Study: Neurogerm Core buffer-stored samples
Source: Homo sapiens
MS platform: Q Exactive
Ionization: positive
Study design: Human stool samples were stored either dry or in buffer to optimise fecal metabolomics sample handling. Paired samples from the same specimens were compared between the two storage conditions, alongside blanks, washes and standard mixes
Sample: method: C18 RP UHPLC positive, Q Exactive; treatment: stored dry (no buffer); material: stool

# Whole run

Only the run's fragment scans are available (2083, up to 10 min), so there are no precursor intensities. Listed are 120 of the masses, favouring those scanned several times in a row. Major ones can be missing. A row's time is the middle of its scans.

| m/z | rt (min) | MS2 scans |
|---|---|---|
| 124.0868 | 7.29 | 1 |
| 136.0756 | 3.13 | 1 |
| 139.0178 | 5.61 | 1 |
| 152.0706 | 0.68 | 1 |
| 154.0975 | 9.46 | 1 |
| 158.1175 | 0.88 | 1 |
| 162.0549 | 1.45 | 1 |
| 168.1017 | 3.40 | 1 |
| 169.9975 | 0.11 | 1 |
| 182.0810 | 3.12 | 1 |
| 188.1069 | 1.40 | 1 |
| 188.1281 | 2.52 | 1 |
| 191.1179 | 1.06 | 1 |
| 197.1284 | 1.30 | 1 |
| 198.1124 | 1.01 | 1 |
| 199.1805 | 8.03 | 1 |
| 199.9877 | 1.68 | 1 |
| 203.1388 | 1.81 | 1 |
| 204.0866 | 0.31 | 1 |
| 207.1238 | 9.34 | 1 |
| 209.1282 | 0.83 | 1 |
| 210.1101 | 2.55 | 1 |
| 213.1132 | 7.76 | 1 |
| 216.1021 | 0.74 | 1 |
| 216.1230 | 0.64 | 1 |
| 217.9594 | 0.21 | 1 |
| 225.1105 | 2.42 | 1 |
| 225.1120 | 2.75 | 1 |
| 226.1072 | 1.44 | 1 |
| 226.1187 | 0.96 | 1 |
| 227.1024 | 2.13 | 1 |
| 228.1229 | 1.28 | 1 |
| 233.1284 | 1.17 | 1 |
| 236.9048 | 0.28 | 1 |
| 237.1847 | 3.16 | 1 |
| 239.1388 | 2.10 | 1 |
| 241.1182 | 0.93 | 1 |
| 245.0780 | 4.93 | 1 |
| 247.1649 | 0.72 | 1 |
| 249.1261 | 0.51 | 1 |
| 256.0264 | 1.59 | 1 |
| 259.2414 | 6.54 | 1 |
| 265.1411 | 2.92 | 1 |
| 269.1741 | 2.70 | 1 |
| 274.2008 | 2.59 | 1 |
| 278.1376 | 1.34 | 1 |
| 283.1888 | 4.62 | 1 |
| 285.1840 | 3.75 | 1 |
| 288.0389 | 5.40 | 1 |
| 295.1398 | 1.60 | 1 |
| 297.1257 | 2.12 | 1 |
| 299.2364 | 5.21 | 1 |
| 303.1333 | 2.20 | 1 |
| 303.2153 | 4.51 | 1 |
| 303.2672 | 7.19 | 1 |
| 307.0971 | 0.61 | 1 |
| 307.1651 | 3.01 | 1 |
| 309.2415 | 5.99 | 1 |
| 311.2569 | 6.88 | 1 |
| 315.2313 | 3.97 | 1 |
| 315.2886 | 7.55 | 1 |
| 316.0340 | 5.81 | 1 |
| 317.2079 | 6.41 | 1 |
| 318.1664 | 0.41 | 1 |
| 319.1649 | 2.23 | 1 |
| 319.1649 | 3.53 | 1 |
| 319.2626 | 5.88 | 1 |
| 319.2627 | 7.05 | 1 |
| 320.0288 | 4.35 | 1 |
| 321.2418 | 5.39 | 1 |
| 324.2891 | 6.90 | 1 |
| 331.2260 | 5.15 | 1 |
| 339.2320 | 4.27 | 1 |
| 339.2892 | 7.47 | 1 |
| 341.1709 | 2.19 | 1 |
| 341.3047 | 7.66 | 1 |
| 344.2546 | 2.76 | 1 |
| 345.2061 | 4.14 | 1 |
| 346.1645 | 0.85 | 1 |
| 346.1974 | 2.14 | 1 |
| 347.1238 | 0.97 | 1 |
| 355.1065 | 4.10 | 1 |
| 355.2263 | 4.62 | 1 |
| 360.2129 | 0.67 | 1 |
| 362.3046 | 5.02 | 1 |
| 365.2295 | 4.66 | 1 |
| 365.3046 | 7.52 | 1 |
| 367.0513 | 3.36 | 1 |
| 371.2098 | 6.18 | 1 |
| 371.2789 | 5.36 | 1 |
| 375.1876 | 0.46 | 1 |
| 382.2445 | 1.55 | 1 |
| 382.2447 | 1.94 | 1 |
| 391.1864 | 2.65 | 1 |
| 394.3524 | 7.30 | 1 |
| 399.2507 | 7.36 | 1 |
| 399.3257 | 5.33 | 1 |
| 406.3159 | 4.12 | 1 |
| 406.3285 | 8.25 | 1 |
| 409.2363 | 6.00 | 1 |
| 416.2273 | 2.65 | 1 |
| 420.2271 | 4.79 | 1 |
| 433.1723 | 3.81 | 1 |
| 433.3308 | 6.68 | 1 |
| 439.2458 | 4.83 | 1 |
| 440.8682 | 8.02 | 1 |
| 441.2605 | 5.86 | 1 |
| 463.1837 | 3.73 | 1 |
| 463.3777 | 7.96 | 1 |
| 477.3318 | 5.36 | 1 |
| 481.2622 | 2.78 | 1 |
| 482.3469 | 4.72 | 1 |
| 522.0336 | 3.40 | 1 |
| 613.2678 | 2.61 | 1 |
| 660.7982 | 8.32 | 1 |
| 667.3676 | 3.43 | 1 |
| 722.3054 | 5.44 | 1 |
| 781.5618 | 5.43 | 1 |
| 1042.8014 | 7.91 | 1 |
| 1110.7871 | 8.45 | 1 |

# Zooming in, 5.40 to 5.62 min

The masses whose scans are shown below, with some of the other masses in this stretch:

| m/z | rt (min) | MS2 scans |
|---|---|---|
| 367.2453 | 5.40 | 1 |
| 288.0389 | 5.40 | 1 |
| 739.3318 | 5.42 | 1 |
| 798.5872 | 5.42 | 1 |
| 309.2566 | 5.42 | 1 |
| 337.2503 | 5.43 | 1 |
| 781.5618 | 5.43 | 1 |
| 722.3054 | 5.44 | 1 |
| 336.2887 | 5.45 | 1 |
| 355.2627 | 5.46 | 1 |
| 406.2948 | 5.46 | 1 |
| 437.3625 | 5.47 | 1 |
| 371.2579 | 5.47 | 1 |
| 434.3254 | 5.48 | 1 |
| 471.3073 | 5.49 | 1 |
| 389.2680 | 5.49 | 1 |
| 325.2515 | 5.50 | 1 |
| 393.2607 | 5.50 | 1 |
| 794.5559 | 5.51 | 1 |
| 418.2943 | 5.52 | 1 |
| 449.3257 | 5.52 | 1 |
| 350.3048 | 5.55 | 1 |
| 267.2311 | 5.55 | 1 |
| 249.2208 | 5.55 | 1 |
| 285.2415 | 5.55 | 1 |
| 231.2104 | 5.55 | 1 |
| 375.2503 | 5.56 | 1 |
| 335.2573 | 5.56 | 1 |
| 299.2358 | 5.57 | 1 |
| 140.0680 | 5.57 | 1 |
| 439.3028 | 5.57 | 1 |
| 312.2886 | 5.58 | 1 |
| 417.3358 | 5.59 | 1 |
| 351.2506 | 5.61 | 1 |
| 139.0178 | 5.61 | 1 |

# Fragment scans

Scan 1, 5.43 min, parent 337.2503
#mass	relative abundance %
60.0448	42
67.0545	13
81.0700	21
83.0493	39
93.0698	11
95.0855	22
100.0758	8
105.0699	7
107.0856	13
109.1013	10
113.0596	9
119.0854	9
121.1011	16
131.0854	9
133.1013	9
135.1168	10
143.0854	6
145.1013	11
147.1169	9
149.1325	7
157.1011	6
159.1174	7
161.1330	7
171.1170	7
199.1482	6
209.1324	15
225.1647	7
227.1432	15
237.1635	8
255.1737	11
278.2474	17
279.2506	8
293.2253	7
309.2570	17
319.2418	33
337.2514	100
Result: Ion formula probably C24H33O+. A better scan would help confirm this. Confidence 0.85.
Peak formulas, by exact mass:
337.2514 C24H33O+ (precursor)
319.2418 C24H31+ (loss of H2O)
309.2570 C23H33+ (loss of CO)
293.2253 C22H29+ (loss of C2H4O)
255.1737 C18H23O+ (loss of C6H10)
237.1635 C18H21+
227.1432 C16H19O+
225.1647 C17H21+
209.1324 C16H17+
199.1482 C15H19+
171.1170 C13H15+
161.1330 C12H17+
159.1174 C12H15+
157.1011 C12H13+
149.1325 C11H17+
147.1169 C11H15+
145.1013 C11H13+
143.0854 C11H11+
135.1168 C10H15+
133.1013 C10H13+
131.0854 C10H11+
121.1011 C9H13+
119.0854 C9H11+
109.1013 C8H13+
107.0856 C8H11+
105.0699 C8H9+
95.0855 C7H11+
93.0698 C7H9+
83.0493 C5H7O+
81.0700 C6H9+
67.0545 C5H7+

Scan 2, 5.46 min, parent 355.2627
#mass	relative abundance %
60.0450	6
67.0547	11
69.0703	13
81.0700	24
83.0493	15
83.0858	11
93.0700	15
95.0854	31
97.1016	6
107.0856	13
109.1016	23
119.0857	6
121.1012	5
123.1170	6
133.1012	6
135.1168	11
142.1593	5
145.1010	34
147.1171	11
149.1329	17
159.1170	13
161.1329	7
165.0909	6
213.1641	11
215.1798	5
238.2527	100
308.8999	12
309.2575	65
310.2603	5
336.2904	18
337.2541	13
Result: Ion formula probably C24H35O2+. Confidence 0.89.
Peak formulas, by exact mass:
337.2541 C24H33O+ (loss of H2O)
309.2575 C23H33+ (loss of CH2O2)
215.1798 C16H23+
213.1641 C16H21+
165.0909 C10H13O2+
161.1329 C12H17+
159.1170 C12H15+
149.1329 C11H17+
147.1171 C11H15+
145.1010 C11H13+
135.1168 C10H15+
133.1012 C10H13+
123.1170 C9H15+
121.1012 C9H13+
119.0857 C9H11+
109.1016 C8H13+
107.0856 C8H11+
97.1016 C7H13+
95.0854 C7H11+
93.0700 C7H9+
83.0858 C6H11+
83.0493 C5H7O+
81.0700 C6H9+
69.0703 C5H9+
67.0547 C5H7+

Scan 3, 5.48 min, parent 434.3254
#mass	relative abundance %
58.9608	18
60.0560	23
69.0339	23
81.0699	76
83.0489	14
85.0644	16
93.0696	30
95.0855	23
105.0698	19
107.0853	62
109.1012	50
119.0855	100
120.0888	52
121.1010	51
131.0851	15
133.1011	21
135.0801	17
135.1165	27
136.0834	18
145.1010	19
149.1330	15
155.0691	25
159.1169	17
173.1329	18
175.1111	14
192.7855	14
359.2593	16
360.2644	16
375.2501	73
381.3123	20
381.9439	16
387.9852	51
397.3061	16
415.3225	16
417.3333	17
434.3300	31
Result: The ion is C26H44NO4+. Confidence 0.97.
Peak formulas, by exact mass:
434.3300 C26H44NO4+ (precursor)
360.2644 C23H36O3+•
359.2593 C23H35O3+ (loss of C3H9NO)
175.1111 C12H15O+
173.1329 C13H17+
159.1169 C12H15+
149.1330 C11H17+
145.1010 C11H13+
135.1165 C10H15+
135.0801 C9H11O+
133.1011 C10H13+
131.0851 C10H11+
121.1010 C9H13+
119.0855 C9H11+
109.1012 C8H13+
107.0853 C8H11+
105.0698 C8H9+
95.0855 C7H11+
93.0696 C7H9+
85.0644 C5H9O+
83.0489 C5H7O+
81.0699 C6H9+
69.0339 C4H5O+

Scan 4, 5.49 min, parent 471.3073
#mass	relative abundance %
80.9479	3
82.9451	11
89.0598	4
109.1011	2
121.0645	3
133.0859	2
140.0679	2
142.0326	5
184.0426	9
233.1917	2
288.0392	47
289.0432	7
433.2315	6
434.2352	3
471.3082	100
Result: The ion is C27H44NaO5+. This ion alone may not settle the call.

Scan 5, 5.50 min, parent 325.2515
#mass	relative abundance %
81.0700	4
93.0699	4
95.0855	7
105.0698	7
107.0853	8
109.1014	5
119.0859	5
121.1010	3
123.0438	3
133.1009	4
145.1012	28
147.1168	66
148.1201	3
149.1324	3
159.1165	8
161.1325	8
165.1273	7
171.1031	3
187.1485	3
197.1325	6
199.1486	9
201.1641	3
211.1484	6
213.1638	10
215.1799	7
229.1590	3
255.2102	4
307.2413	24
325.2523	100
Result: The ion is C23H33O+. Confidence 0.99.
Peak formulas, by exact mass:
325.2523 C23H33O+ (precursor)
307.2413 C23H31+ (loss of H2O)
255.2102 C19H27+ (loss of C4H6O)
229.1590 C16H21O+ (loss of C7H12)
215.1799 C16H23+
213.1638 C16H21+
211.1484 C16H19+
201.1641 C15H21+
199.1486 C15H19+
197.1325 C15H17+
187.1485 C14H19+
165.1273 C11H17O+
161.1325 C12H17+
159.1165 C12H15+
149.1324 C11H17+
147.1168 C11H15+
145.1012 C11H13+
133.1009 C10H13+
121.1010 C9H13+
119.0859 C9H11+
109.1014 C8H13+
107.0853 C8H11+
105.0698 C8H9+
95.0855 C7H11+
93.0699 C7H9+
81.0700 C6H9+

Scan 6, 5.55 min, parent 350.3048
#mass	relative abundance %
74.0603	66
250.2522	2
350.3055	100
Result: The ion is C22H40NO2+. Confidence 0.99.
Peak formulas, by exact mass:
350.3055 C22H40NO2+ (precursor)
74.0603 C3H8NO+

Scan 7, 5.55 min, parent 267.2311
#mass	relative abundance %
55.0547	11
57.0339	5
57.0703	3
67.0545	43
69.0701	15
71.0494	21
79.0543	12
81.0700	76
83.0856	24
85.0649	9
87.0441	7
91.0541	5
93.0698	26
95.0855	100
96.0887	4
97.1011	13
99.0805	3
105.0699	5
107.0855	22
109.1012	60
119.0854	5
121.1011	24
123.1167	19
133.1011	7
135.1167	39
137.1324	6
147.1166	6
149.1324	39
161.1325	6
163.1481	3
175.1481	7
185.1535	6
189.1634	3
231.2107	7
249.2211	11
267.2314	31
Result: The ion is C17H31O2+. Confidence 1.00.
Peak formulas, by exact mass:
267.2314 C17H31O2+ (precursor)
249.2211 C17H29O+ (loss of H2O)
231.2107 C17H27+ (loss of 2 H2O)
185.1535 C11H21O2+ (loss of C6H10)
149.1324 C11H17+
137.1324 C10H17+
135.1167 C10H15+
133.1011 C10H13+
123.1167 C9H15+
121.1011 C9H13+
119.0854 C9H11+
109.1012 C8H13+
107.0855 C8H11+
105.0699 C8H9+
97.1011 C7H13+
95.0855 C7H11+
93.0698 C7H9+
91.0541 C7H7+
87.0441 C4H7O2+
85.0649 C5H9O+
83.0856 C6H11+
81.0700 C6H9+
79.0543 C6H7+
71.0494 C4H7O+
69.0701 C5H9+
67.0545 C5H7+
57.0339 C3H5O+
55.0547 C4H7+

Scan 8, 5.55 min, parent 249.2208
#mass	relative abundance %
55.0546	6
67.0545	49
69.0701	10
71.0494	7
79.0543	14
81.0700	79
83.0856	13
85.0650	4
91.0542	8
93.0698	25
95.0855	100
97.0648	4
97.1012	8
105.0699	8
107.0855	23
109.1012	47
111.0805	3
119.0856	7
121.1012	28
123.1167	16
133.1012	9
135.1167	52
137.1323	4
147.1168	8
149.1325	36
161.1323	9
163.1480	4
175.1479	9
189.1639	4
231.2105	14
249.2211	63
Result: The ion is C17H29O+. Confidence 1.00.
Peak formulas, by exact mass:
249.2211 C17H29O+ (precursor)
231.2105 C17H27+ (loss of H2O)
175.1479 C13H19+ (loss of C4H10O)
161.1323 C12H17+ (loss of C5H12O)
149.1325 C11H17+
147.1168 C11H15+
137.1323 C10H17+
135.1167 C10H15+
133.1012 C10H13+
123.1167 C9H15+
121.1012 C9H13+
119.0856 C9H11+
109.1012 C8H13+
107.0855 C8H11+
105.0699 C8H9+
97.1012 C7H13+
97.0648 C6H9O+
95.0855 C7H11+
93.0698 C7H9+
91.0542 C7H7+
85.0650 C5H9O+
83.0856 C6H11+
81.0700 C6H9+
79.0543 C6H7+
71.0494 C4H7O+
69.0701 C5H9+
67.0545 C5H7+
55.0546 C4H7+

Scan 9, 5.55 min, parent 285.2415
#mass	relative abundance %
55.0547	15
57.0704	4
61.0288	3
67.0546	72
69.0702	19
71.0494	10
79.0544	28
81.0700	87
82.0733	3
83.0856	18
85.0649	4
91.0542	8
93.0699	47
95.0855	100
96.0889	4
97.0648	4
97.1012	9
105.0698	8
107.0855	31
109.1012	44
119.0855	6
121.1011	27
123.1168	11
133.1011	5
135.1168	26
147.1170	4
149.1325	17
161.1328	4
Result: The ion is C17H33O3+. Confidence 0.99.
Peak formulas, by exact mass:
149.1325 C11H17+
135.1168 C10H15+
133.1011 C10H13+
123.1168 C9H15+
121.1011 C9H13+
119.0855 C9H11+
109.1012 C8H13+
107.0855 C8H11+
105.0698 C8H9+
97.1012 C7H13+
95.0855 C7H11+
93.0699 C7H9+
91.0542 C7H7+
85.0649 C5H9O+
83.0856 C6H11+
81.0700 C6H9+
79.0544 C6H7+
71.0494 C4H7O+
69.0702 C5H9+
67.0546 C5H7+
57.0704 C4H9+
55.0547 C4H7+

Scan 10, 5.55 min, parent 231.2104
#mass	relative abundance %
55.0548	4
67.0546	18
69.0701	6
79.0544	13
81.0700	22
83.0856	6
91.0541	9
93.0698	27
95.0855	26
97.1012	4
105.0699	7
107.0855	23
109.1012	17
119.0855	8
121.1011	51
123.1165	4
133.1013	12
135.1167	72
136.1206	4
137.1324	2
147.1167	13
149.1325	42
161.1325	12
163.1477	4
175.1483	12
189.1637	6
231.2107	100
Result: The ion is C17H27+. Confidence 1.00.
Peak formulas, by exact mass:
231.2107 C17H27+ (precursor)
189.1637 C14H21+ (loss of C3H6)
175.1483 C13H19+ (loss of C4H8)
163.1477 C12H19+ (loss of C5H8)
161.1325 C12H17+ (loss of C5H10)
149.1325 C11H17+ (loss of C6H10)
147.1167 C11H15+ (loss of C6H12)
135.1167 C10H15+ (loss of C7H12)
133.1013 C10H13+ (loss of C7H14)
123.1165 C9H15+
121.1011 C9H13+
119.0855 C9H11+
109.1012 C8H13+
107.0855 C8H11+
105.0699 C8H9+
97.1012 C7H13+
95.0855 C7H11+
93.0698 C7H9+
91.0541 C7H7+
83.0856 C6H11+
81.0700 C6H9+
79.0544 C6H7+
69.0701 C5H9+
67.0546 C5H7+
55.0548 C4H7+

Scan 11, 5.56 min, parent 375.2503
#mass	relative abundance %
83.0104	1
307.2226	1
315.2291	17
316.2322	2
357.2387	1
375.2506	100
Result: Likely formula C21H36O4 ([M+Na]+, ion C21H36NaO4+). Confidence 0.99.
Peak formulas, by exact mass:
375.2506 C21H36NaO4+ (precursor)
357.2387 C21H34NaO3+ (loss of H2O)
315.2291 C19H32NaO2+ (loss of C2H4O2)
83.0104 C2H4NaO2+

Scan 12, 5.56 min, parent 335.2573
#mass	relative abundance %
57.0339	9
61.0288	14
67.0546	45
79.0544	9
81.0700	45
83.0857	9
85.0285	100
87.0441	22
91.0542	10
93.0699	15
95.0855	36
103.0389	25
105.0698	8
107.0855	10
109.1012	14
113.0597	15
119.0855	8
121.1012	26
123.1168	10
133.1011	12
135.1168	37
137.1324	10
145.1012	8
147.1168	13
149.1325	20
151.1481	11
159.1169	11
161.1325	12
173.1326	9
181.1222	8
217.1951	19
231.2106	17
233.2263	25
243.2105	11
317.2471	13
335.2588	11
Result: The ion is C21H35O3+. Confidence 1.00.
Peak formulas, by exact mass:
335.2588 C21H35O3+ (precursor)
317.2471 C21H33O2+ (loss of H2O)
243.2105 C18H27+ (loss of C3H8O3)
233.2263 C17H29+
231.2106 C17H27+
217.1951 C16H25+
181.1222 C11H17O2+
173.1326 C13H17+
161.1325 C12H17+
159.1169 C12H15+
151.1481 C11H19+
149.1325 C11H17+
147.1168 C11H15+
145.1012 C11H13+
137.1324 C10H17+
135.1168 C10H15+
133.1011 C10H13+
123.1168 C9H15+
121.1012 C9H13+
119.0855 C9H11+
113.0597 C6H9O2+
109.1012 C8H13+
107.0855 C8H11+
105.0698 C8H9+
103.0389 C4H7O3+
95.0855 C7H11+
93.0699 C7H9+
91.0542 C7H7+
87.0441 C4H7O2+
85.0285 C4H5O2+
83.0857 C6H11+
81.0700 C6H9+
79.0544 C6H7+
67.0546 C5H7+
61.0288 C2H5O2+
57.0339 C3H5O+

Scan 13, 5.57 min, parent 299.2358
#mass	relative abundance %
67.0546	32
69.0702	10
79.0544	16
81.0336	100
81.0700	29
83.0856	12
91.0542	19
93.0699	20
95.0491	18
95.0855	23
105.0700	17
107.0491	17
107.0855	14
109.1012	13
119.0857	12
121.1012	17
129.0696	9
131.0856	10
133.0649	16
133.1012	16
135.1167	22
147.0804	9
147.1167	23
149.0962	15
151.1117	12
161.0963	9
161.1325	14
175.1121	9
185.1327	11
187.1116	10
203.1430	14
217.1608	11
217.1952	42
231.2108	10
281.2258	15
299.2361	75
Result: The ion is C21H31O+. Confidence 0.99.
Peak formulas, by exact mass:
299.2361 C21H31O+ (precursor)
281.2258 C21H29+ (loss of H2O)
231.2108 C17H27+ (loss of C4H4O)
217.1952 C16H25+ (loss of C5H6O)
203.1430 C14H19O+ (loss of C7H12)
187.1116 C13H15O+
185.1327 C14H17+
175.1121 C12H15O+
161.1325 C12H17+
161.0963 C11H13O+
151.1117 C10H15O+
149.0962 C10H13O+
147.1167 C11H15+
147.0804 C10H11O+
135.1167 C10H15+
133.1012 C10H13+
133.0649 C9H9O+
131.0856 C10H11+
129.0696 C10H9+
121.1012 C9H13+
119.0857 C9H11+
109.1012 C8H13+
107.0855 C8H11+
107.0491 C7H7O+
105.0700 C8H9+
95.0855 C7H11+
95.0491 C6H7O+
93.0699 C7H9+
91.0542 C7H7+
83.0856 C6H11+
81.0700 C6H9+
81.0336 C5H5O+
79.0544 C6H7+
69.0702 C5H9+
67.0546 C5H7+

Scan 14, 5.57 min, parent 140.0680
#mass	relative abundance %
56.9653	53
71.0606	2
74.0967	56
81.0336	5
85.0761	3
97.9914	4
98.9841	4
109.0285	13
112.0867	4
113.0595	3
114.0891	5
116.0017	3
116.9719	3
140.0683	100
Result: Ion formula probably C5H11NNaO2+. The call may need more than this one scan.

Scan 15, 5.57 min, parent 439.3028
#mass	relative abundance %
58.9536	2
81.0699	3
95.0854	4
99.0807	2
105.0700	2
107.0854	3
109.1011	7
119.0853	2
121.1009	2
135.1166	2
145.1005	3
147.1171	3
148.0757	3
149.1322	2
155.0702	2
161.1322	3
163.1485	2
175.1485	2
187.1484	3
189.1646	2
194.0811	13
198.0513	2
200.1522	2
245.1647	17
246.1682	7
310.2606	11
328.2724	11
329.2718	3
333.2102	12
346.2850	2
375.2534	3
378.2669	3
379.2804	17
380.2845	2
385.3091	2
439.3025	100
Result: Neutral losses: C5H7NO3 to 310.2606. Fragments with one fitting formula: 163.1485 C12H19+, 161.1322 C12H17+, 155.0702 C8H11O3+, 149.1322 C11H17+, 147.1171 C11H15+, 145.1005 C11H13+, 135.1166 C10H15+, 121.1009 C9H13+, 119.0853 C9H11+, 109.1011 C8H13+, 107.0854 C8H11+, 105.0700 C8H9+, 99.0807 C6H11O+, 95.0854 C7H11+, 81.0699 C6H9+.

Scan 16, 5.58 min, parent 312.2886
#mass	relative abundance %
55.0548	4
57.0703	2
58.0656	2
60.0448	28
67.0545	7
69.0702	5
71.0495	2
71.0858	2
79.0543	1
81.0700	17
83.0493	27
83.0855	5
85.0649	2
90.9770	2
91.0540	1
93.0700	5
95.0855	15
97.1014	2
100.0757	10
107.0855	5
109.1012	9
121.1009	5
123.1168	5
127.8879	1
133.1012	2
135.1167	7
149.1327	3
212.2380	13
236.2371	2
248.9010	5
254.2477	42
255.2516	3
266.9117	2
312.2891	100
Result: Ion formula probably C19H38NO2+. Confidence 0.77.
Peak formulas, by exact mass:
312.2891 C19H38NO2+ (precursor)
254.2477 C16H32NO+ (loss of C3H6O)
236.2371 C16H30N+ (loss of C3H8O2)
212.2380 C14H30N+
149.1327 C11H17+
135.1167 C10H15+
133.1012 C10H13+
123.1168 C9H15+
121.1009 C9H13+
109.1012 C8H13+
107.0855 C8H11+
100.0757 C5H10NO+
97.1014 C7H13+
95.0855 C7H11+
93.0700 C7H9+
85.0649 C5H9O+
83.0855 C6H11+
83.0493 C5H7O+
81.0700 C6H9+
71.0858 C5H11+
71.0495 C4H7O+
69.0702 C5H9+
67.0545 C5H7+
60.0448 C2H6NO+
58.0656 C3H8N+
57.0703 C4H9+
55.0548 C4H7+

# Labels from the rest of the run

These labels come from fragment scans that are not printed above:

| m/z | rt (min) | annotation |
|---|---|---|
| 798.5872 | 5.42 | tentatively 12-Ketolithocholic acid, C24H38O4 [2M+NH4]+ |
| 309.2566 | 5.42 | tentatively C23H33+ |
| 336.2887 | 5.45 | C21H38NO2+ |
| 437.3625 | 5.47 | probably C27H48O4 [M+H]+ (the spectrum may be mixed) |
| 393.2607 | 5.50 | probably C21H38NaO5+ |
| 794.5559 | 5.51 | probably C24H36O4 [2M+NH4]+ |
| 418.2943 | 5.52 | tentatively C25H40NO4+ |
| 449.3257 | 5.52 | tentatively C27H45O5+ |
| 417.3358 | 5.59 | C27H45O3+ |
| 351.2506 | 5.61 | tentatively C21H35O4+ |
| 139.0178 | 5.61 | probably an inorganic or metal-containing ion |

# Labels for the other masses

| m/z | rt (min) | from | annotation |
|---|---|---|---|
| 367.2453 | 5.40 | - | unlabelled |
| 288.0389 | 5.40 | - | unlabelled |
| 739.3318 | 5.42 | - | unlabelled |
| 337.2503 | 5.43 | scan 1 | tentatively C24H33O+ |
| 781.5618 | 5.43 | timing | probably [2M+H]+ of the molecule that gives 798.5872 (tentatively 12-Ketolithocholic acid) |
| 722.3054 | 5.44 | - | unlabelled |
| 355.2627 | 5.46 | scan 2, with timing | probably [M+H-2H2O]+ of the molecule that gives 798.5872 (tentatively 12-Ketolithocholic acid) |
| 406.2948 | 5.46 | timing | probably [M+NH4]+ of the molecule that gives 794.5559 (C24H36O4) |
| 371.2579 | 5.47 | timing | probably [M+H-H2O]+ of the molecule that gives 794.5559 (C24H36O4) |
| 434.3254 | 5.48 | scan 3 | C26H44NO4+ |
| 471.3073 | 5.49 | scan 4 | probably C27H44NaO5+ |
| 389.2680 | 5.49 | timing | probably [M+H]+ of the molecule that gives 794.5559 (C24H36O4) |
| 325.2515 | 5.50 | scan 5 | C23H33O+ |
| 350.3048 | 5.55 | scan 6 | C22H40NO2+ |
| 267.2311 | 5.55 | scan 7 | C17H31O2+ |
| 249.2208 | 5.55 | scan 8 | C17H29O+ |
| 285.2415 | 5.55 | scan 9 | C17H33O3+ |
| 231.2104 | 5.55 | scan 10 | C17H27+ |
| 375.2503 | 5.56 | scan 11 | probably C21H36O4 [M+Na]+ |
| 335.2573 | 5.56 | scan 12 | C21H35O3+ |
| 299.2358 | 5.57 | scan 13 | C21H31O+ |
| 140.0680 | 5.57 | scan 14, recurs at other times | tentatively C5H11NNaO2+ (perhaps background, or a peak's tail) |
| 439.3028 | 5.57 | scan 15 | unlabelled |
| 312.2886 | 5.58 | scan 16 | tentatively C19H38NO2+ |

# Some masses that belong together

- At 5.42 min, 3 masses probably come from one molecule, tentatively 12-Ketolithocholic acid (C24H38O4): 798.5872 [2M+NH4]+, 355.2627 [M+H-2H2O]+ and 781.5618 [2M+H]+.
- At 5.51 min, 4 masses probably come from one molecule, C24H36O4: 794.5559 [2M+NH4]+, 389.2680 [M+H]+, 406.2948 [M+NH4]+ and 371.2579 [M+H-H2O]+.